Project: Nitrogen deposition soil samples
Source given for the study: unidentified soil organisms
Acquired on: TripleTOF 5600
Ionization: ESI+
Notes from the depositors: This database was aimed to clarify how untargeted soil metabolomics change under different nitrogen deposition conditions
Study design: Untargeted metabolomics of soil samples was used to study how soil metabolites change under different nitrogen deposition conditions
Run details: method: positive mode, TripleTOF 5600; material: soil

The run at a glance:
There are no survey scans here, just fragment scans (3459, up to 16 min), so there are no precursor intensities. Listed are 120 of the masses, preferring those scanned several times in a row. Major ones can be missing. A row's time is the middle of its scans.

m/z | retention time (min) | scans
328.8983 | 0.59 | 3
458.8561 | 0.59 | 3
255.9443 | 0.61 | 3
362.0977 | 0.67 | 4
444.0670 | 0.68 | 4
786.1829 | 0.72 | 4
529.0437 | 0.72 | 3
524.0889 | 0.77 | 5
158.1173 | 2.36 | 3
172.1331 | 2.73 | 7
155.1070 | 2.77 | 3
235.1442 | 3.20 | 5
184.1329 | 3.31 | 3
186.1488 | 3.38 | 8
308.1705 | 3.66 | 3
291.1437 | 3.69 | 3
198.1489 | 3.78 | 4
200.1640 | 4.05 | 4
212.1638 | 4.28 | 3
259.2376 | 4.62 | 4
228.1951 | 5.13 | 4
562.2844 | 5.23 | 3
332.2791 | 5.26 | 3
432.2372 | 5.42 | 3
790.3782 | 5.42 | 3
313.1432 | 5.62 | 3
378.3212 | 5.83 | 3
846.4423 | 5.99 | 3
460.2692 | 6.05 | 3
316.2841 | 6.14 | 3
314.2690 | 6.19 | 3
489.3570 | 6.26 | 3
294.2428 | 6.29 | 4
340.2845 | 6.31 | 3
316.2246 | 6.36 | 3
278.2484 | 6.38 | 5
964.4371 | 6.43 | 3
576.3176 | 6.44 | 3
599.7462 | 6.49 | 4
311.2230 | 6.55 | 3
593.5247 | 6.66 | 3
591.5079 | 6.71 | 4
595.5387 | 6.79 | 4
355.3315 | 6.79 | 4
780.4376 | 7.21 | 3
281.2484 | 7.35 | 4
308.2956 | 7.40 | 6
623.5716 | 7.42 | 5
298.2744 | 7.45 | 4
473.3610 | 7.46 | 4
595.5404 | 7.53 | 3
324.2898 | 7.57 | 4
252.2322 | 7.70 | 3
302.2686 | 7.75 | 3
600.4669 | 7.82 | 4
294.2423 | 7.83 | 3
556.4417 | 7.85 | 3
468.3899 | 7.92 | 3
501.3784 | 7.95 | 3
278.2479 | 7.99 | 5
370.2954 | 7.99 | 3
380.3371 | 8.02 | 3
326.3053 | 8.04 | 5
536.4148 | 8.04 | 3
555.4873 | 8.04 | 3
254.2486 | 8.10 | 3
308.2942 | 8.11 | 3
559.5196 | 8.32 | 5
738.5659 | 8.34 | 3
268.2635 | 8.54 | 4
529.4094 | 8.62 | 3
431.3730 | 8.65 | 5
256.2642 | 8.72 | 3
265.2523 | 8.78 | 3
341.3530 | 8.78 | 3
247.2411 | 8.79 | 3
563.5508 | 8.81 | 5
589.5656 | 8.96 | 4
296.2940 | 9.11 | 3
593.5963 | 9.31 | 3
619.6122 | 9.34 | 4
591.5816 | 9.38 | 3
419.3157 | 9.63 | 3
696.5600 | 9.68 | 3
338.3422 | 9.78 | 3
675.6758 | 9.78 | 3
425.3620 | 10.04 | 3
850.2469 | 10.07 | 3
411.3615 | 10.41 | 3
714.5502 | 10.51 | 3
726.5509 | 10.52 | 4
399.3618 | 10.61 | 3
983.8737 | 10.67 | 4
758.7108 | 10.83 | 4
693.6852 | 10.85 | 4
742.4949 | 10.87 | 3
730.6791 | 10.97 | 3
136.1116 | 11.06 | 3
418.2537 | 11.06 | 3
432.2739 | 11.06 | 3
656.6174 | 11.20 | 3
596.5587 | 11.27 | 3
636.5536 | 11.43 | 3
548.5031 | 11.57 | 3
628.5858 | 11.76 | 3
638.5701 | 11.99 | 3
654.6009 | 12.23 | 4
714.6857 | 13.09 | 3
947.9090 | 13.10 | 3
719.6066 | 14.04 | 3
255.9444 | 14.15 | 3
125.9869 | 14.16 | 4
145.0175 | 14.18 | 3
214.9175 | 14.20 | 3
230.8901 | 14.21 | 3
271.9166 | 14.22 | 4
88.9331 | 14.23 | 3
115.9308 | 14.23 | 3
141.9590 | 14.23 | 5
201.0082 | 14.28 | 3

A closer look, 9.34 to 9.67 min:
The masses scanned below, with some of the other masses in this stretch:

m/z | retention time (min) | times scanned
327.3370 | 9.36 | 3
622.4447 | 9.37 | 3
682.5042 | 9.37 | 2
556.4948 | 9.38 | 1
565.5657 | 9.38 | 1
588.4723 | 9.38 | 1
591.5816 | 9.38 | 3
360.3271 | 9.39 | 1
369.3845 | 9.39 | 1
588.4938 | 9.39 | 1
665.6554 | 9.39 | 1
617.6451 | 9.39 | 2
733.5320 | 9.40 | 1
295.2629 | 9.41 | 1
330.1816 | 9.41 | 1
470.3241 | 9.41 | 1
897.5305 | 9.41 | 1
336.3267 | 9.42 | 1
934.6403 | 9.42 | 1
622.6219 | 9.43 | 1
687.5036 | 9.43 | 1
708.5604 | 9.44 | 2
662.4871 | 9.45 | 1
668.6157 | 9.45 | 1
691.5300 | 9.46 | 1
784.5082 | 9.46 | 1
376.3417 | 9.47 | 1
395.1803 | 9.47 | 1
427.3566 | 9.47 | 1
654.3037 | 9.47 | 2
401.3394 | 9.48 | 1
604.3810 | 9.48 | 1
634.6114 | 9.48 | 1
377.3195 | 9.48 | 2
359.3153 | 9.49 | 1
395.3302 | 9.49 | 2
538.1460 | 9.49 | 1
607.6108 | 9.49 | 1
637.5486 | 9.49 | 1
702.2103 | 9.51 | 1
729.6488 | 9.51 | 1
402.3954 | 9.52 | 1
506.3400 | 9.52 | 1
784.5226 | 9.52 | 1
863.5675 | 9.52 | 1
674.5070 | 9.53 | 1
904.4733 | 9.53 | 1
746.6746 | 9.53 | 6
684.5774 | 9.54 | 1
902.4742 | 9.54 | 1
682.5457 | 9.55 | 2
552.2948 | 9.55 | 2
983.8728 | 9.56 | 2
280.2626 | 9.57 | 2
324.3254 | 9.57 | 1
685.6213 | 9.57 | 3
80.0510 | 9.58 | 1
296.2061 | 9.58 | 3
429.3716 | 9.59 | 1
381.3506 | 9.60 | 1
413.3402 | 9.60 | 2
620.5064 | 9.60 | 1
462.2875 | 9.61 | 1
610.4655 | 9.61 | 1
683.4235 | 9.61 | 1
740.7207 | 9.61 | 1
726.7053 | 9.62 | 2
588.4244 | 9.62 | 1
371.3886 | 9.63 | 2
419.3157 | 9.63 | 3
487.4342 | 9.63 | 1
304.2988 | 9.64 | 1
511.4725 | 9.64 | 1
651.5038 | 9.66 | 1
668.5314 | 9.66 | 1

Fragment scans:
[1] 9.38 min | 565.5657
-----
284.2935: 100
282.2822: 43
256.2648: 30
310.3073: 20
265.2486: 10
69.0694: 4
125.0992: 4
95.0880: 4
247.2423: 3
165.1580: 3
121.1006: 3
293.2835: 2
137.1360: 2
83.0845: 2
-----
Ion formula C36H73N2O2+; adduct and structure open.
Ranked candidates for C36H72N2O2 [M+H]+: CCCCCCCCCCCCCCCCCC(=O)NC(C)NC(=O)CCCCCCCCCCCCCCC (in silico) 15%; other 85%
Annotated peaks: 69.0694 C5H9+; 256.2648 C16H34NO+; 282.2822 C18H36NO+; 284.2935 C18H38NO+

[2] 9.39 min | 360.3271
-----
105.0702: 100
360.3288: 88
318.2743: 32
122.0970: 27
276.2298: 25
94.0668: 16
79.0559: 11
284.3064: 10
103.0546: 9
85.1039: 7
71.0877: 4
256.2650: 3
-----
Ion C24H42NO+, likely [M+H]+ of C24H41NO; structure open. Class: Benzene and substituted derivatives.
Annotated peaks: 103.0546 C8H7+; 105.0702 C8H9+; 122.0970 C8H12N+; 360.3288 precursor

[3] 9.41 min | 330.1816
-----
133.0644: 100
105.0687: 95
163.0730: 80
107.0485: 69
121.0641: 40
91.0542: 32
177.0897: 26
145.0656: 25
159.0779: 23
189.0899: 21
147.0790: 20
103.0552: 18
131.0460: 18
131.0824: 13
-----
Low-mass fragments fit 103.0552 C8H7+, 91.0542 C7H7+.

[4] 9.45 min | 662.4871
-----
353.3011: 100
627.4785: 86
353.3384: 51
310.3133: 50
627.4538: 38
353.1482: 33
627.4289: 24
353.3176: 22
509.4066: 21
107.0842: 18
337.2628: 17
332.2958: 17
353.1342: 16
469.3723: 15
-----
Losses from the precursor: H2O + NH3 to 627.4538.

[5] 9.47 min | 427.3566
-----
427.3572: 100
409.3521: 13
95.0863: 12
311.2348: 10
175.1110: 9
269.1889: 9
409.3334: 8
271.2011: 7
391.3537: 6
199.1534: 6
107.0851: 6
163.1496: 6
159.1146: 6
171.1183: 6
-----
Ion formula C29H47O2+; adduct and structure open.

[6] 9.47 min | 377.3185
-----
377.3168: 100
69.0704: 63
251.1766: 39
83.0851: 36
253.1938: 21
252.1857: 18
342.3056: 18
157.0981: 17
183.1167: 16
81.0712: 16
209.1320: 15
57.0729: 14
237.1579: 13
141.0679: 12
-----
Formula candidates: C21H46O3P+, score 0.52. The first would be C21H45O3P as [M+H]+. If C21H46O3P+: assigned ions: 253.1938 C12H30O3P+, 251.1766 C12H28O3P+, 209.1320 C9H22O3P+, 141.0679 C4H14O3P+, 83.0851 C6H11+, 81.0712 C6H9+, 69.0704 C5H9+.

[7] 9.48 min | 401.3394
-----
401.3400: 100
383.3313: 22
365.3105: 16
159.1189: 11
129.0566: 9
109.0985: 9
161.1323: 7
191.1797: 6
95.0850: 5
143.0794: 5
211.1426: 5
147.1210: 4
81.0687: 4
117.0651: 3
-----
Ion formula probably C27H45O2+.

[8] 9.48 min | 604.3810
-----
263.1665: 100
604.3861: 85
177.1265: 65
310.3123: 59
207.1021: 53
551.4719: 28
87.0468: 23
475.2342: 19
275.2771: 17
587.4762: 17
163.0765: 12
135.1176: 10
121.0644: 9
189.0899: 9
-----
Ion formula probably C34H54NO8+.
Annotated peaks: 121.0644 C8H9O+; 135.1176 C10H15+; 163.0765 C10H11O2+; 177.1265 C12H17O+; 207.1021 C12H15O3+; 263.1665 C16H23O3+; 310.3123 C20H40NO+; 475.2342 C26H35O8+; 604.3861 precursor

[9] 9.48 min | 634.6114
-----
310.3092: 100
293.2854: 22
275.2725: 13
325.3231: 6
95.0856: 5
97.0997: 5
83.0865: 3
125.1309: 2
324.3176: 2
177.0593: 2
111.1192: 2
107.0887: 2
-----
Formula candidates: C41H80NO3+, score 0.74. The first would be C41H79NO3 as [M+H]+. If C41H80NO3+: assigned ions: 310.3092 C20H40NO+, 293.2854 C20H37O+, 275.2725 C20H35+, 95.0856 C7H11+.

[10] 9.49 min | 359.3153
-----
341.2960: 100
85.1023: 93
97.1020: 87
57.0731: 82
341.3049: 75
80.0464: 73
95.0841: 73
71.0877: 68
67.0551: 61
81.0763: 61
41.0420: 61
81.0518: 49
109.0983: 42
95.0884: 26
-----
Ion formula C21H43O4+; adduct and structure open.

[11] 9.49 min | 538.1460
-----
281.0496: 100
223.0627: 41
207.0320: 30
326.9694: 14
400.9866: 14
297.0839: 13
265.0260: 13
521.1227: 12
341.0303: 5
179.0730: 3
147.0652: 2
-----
Likely siloxane background ion.

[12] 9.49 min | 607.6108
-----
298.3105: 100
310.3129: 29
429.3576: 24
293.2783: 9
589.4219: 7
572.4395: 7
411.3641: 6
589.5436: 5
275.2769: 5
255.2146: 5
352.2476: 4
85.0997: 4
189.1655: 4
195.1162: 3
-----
Formula candidates: C39H79N2O2+, score 0.27.

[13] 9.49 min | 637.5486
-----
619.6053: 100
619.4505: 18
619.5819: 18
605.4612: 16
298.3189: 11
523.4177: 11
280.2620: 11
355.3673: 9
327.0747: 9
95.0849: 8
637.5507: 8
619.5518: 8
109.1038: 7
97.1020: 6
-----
Low-mass fragments fit 97.1020 C7H13+.

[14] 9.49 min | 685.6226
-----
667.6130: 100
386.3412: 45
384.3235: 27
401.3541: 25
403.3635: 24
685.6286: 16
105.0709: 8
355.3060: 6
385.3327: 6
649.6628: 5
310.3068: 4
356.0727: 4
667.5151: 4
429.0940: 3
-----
Ion formula probably C44H81N2O3+. A better scan would help confirm this.
Ranked candidates for C44H80N2O3 [M+H]+: CCCCCCCCCCCCCCCCCC(=O)NCc1cccc(CNC(=O)CCCCCCCCCCC(O)CCCCCC)c1 13%; CCCCCCCCCCCCCCCCCC(=O)NCc1cccc(CNC(=O)CCCCCCCCCCCCCCCCCO)c1 (in silico) 9%; other 78%
Annotated peaks: 105.0709 C8H9+; 386.3412 C26H44NO+; 401.3541 C26H45N2O+; 667.6130 C44H79N2O2+ (loss of H2O); 685.6286 precursor

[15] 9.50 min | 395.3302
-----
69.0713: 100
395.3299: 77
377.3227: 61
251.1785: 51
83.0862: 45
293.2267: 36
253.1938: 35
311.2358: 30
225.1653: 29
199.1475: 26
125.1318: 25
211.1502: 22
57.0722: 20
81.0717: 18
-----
Ion formula C28H43O+; adduct and structure open. Class: Steroids and steroid derivatives.
Annotated peaks: 69.0713 C5H9+; 83.0862 C6H11+; 125.1318 C9H17+; 199.1475 C15H19+; 211.1502 C16H19+; 225.1653 C17H21+; 251.1785 C19H23+; 253.1938 C19H25+; 293.2267 C22H29+; 311.2358 C22H31O+ (loss of C6H12); 377.3227 C28H41+ (loss of H2O); 395.3299 precursor

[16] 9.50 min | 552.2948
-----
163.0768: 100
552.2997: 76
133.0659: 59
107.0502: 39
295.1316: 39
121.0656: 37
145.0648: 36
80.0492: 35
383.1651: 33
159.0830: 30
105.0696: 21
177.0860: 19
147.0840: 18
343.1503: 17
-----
Ion formula probably C32H42NO7+.
Annotated peaks: 80.0492 C5H6N+; 105.0696 C8H9+; 107.0502 C7H7O+; 121.0656 C8H9O+; 133.0659 C9H9O+; 145.0648 C10H9O+; 163.0768 C10H11O2+; 295.1316 C19H19O3+; 552.2997 precursor

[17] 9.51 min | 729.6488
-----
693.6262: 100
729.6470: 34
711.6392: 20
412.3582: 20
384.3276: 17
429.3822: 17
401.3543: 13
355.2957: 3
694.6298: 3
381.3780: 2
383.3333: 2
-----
Ion C46H85N2O4+, likely [M+H]+ of C46H84N2O4; structure open.
Annotated peaks: 384.3276 C26H42NO+; 401.3543 C26H45N2O+; 412.3582 C28H46NO+; 693.6262 C46H81N2O2+ (loss of 2 H2O); 711.6392 C46H83N2O3+ (loss of H2O); 729.6470 precursor

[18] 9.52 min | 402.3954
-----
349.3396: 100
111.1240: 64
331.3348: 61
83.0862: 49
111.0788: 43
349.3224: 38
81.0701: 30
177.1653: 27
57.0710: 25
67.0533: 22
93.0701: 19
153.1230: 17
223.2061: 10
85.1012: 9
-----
Low-mass fragments fit 93.0701 C7H9+, 85.1012 C6H13+, 83.0862 C6H11+, 81.0701 C6H9+, 57.0710 C4H9+.

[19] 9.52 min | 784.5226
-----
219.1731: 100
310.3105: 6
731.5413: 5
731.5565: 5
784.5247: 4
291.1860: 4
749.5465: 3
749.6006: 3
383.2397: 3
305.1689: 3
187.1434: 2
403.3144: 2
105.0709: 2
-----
[M+H]+ of C48H69N3O6; best candidate, uncertain: Irganox 3114, CC(C)(C)c1cc(Cn2c(=O)n(Cc3cc(C(C)(C)C)c(O)c(C(C)(C)C)c3)c(=O)n(Cc3cc(C(C)(C)C)c(O)c(C(C)(C)C)c3)c2=O)cc(C(C)(C)C)c1O.
Ranked candidates for C48H69N3O6 [M+H]+: Irganox 3114, CC(C)(C)c1cc(Cn2c(=O)n(Cc3cc(C(C)(C)C)c(O)c(C(C)(C)C)c3)c(=O)n(Cc3cc(C(C)(C)C)c(O)c(C(C)(C)C)c3)c2=O)cc(C(C)(C)C)c1O 52%; other 48%
Annotated peaks: 219.1731 C13H21N3+•; 291.1860 C20H23N2+; 310.3105 C20H40NO+; 784.5247 precursor

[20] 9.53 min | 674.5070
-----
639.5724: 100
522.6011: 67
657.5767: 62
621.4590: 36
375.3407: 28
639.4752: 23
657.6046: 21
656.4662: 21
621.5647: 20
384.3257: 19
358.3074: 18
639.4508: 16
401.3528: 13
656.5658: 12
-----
Losses from the precursor: H2O + NH3 to 639.4752.

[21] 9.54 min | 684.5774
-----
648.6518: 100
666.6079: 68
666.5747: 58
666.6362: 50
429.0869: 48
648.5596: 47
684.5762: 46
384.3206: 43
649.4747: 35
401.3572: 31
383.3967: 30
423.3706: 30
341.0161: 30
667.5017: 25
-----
Losses from the precursor: 2 H2O to 648.5596.

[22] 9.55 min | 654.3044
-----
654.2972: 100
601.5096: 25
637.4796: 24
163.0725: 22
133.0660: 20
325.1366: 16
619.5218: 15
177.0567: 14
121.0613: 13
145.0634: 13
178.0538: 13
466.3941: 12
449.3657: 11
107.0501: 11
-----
Low-mass fragments fit 107.0501 C7H7O+.

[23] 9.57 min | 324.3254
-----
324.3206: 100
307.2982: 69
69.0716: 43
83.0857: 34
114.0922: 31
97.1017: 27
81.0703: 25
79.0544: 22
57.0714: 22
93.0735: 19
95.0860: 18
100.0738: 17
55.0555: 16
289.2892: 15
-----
Losses from the precursor: NH3 to 307.2982, H2O + NH3 to 289.2892. Low-mass fragments fit 97.1017 C7H13+, 95.0860 C7H11+, 83.0857 C6H11+, 81.0703 C6H9+, 79.0544 C6H7+, 55.0555 C4H7+.

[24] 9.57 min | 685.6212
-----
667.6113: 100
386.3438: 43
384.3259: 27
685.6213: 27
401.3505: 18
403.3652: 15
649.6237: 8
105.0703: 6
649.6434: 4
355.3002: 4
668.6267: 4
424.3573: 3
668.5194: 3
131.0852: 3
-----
Ion C44H81N2O3+, likely [M+H]+ of C44H80N2O3; structure open. Class: Fatty Acyls.
Ranked candidates for C44H80N2O3 [M+H]+: CCCCCCCCCCCCCCCCCC(=O)NCc1cccc(CNC(=O)CCCCCCCCCCC(O)CCCCCC)c1 23%; CCCCCCCCCCCCCCCCCC(=O)NCc1cccc(CNC(=O)CCCCCCCCCCCCCCCCCO)c1 (in silico) 3%; other 74%
Annotated peaks: 105.0703 C8H9+; 384.3259 C26H42NO+; 386.3438 C26H44NO+; 667.6113 C44H79N2O2+ (loss of H2O); 685.6213 precursor

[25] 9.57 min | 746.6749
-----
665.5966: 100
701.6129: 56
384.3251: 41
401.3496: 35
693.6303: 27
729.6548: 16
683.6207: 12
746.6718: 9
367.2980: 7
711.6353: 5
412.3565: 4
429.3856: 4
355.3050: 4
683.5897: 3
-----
Ion formula probably C46H88N3O4+. This ion alone may not settle the call.
Annotated peaks: 412.3565 C23H46N3O3+; 665.5966 C44H77N2O2+; 683.6207 C45H81NO3+•; 693.6303 C46H81N2O2+ (loss of 2 H2O + NH3); 729.6548 C46H85N2O4+ (loss of NH3); 746.6718 precursor

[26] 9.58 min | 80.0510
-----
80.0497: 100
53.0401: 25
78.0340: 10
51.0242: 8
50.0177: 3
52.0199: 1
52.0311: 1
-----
Ion formula C5H6N+; adduct and structure open.

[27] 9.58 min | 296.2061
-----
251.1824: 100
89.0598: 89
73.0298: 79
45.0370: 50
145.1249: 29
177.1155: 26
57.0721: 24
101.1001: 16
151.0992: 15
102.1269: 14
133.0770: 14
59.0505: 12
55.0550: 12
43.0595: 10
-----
Ion formula C13H30NO6+; adduct and structure open.
Annotated peaks: 55.0550 C4H7+; 59.0505 C3H7O+; 73.0298 C3H5O2+; 89.0598 C4H9O2+; 151.0992 C9H13NO+•; 177.1155 C11H15NO+•

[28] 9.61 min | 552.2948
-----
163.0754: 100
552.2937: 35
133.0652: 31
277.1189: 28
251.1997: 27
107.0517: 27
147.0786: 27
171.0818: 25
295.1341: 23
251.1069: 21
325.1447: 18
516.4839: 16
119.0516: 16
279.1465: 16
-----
Ion formula probably C32H42NO7+.
Annotated peaks: 133.0652 C9H9O+; 163.0754 C10H11O2+; 171.0818 C12H11O+; 251.1069 C17H15O2+; 251.1997 C16H27O2+; 295.1341 C19H19O3+; 325.1447 C20H21O4+; 552.2937 precursor

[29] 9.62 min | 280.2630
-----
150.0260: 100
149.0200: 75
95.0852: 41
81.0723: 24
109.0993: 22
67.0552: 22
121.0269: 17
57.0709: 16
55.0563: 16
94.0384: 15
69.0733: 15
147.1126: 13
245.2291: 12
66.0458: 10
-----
Ion formula C18H34NO+; adduct and structure open. A better scan would help confirm this. Much of the strong signal is not assigned to this ion.

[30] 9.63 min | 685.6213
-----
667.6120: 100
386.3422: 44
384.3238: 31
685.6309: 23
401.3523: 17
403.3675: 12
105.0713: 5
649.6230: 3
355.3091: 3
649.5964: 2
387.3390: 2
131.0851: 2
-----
Ion C44H81N2O3+, likely [M+H]+ of C44H80N2O3; structure open. Class: Fatty Acyls.
Ranked candidates for C44H80N2O3 [M+H]+: CCCCCCCCCCCCCCCCCC(=O)NCc1cccc(CNC(=O)CCCCCCCCCCC(O)CCCCCC)c1 23%; CCCCCCCCCCCCCCCCCC(=O)NCc1cccc(CNC(=O)CCCCCCCCCCCCCCCCCO)c1 (in silico) 3%; other 74%
Annotated peaks: 105.0713 C8H9+; 386.3422 C26H44NO+; 401.3523 C26H45N2O+; 403.3675 C26H47N2O+; 667.6120 C44H79N2O2+ (loss of H2O); 685.6309 precursor

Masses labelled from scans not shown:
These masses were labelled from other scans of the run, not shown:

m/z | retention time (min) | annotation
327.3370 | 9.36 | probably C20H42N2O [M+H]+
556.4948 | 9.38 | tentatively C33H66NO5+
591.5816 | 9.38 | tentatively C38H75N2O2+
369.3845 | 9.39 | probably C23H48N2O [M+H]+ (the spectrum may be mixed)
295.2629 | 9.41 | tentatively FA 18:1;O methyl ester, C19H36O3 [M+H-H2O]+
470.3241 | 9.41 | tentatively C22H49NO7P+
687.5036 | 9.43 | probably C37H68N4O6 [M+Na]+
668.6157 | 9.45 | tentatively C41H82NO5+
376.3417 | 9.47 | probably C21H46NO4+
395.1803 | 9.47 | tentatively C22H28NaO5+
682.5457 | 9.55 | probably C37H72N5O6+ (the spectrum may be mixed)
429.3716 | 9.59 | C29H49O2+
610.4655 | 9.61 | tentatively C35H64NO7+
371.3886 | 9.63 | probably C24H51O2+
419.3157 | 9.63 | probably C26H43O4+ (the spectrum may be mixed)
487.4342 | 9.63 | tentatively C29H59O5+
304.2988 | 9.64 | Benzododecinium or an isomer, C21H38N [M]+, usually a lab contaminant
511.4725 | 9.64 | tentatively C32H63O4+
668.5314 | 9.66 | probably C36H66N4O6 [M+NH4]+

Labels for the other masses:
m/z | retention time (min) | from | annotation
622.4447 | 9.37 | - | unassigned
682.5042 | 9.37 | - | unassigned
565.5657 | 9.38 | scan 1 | C36H73N2O2+
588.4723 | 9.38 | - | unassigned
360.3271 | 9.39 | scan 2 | probably C24H41NO [M+H]+
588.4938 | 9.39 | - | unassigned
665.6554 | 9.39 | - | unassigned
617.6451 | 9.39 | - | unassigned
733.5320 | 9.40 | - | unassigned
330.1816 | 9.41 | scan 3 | unassigned
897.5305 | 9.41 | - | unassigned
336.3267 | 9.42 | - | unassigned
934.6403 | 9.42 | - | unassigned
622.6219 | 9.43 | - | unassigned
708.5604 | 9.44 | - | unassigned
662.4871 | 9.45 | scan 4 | unassigned
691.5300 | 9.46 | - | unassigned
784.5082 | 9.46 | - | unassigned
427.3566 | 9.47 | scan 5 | probably C29H47O2+
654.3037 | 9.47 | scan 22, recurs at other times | unassigned (perhaps background, or a peak's tail)
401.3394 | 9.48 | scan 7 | tentatively C27H45O2+
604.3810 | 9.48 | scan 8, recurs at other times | tentatively C34H54NO8+ (perhaps background, or a peak's tail)
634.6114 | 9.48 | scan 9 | unassigned
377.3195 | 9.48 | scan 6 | unassigned
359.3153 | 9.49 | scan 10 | probably C21H43O4+
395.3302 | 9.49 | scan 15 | C28H43O+
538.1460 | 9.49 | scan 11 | probably a siloxane background ion
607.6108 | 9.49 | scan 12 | unassigned
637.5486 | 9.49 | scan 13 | unassigned
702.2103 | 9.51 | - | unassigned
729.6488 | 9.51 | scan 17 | probably C46H84N2O4 [M+H]+
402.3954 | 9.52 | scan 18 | unassigned
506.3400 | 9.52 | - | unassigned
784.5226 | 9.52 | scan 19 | tentatively Irganox 3114, C48H69N3O6 [M+H]+, usually a lab contaminant
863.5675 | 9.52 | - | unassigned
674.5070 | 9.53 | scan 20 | unassigned
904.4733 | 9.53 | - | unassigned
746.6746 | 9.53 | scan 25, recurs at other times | tentatively C46H88N3O4+ (perhaps background, or a peak's tail)
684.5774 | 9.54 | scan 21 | unassigned
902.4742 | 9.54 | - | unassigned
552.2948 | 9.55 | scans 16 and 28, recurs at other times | tentatively C32H42NO7+ (perhaps background, or a peak's tail)
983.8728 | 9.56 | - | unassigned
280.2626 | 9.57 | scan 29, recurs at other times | probably C18H34NO+ (the spectrum may be mixed) (perhaps background, or a peak's tail)
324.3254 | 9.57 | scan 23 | unassigned
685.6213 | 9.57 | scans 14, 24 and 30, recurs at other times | probably C44H80N2O3 [M+H]+ (perhaps background, or a peak's tail)
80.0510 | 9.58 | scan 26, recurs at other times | probably C5H6N+ (perhaps background, or a peak's tail)
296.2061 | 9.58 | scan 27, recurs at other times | C13H30NO6+ (perhaps background, or a peak's tail)
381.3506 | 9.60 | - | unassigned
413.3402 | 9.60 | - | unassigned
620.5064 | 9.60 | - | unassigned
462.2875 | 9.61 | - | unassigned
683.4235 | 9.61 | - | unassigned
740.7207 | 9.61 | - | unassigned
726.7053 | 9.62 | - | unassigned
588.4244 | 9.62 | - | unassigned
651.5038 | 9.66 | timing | probably [M+H]+ of the molecule that gives 668.5314 (C36H66N4O6)

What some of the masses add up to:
- At 9.66 min, 2 masses probably come from one molecule, C36H66N4O6: 668.5314 [M+NH4]+ and 651.5038 [M+H]+.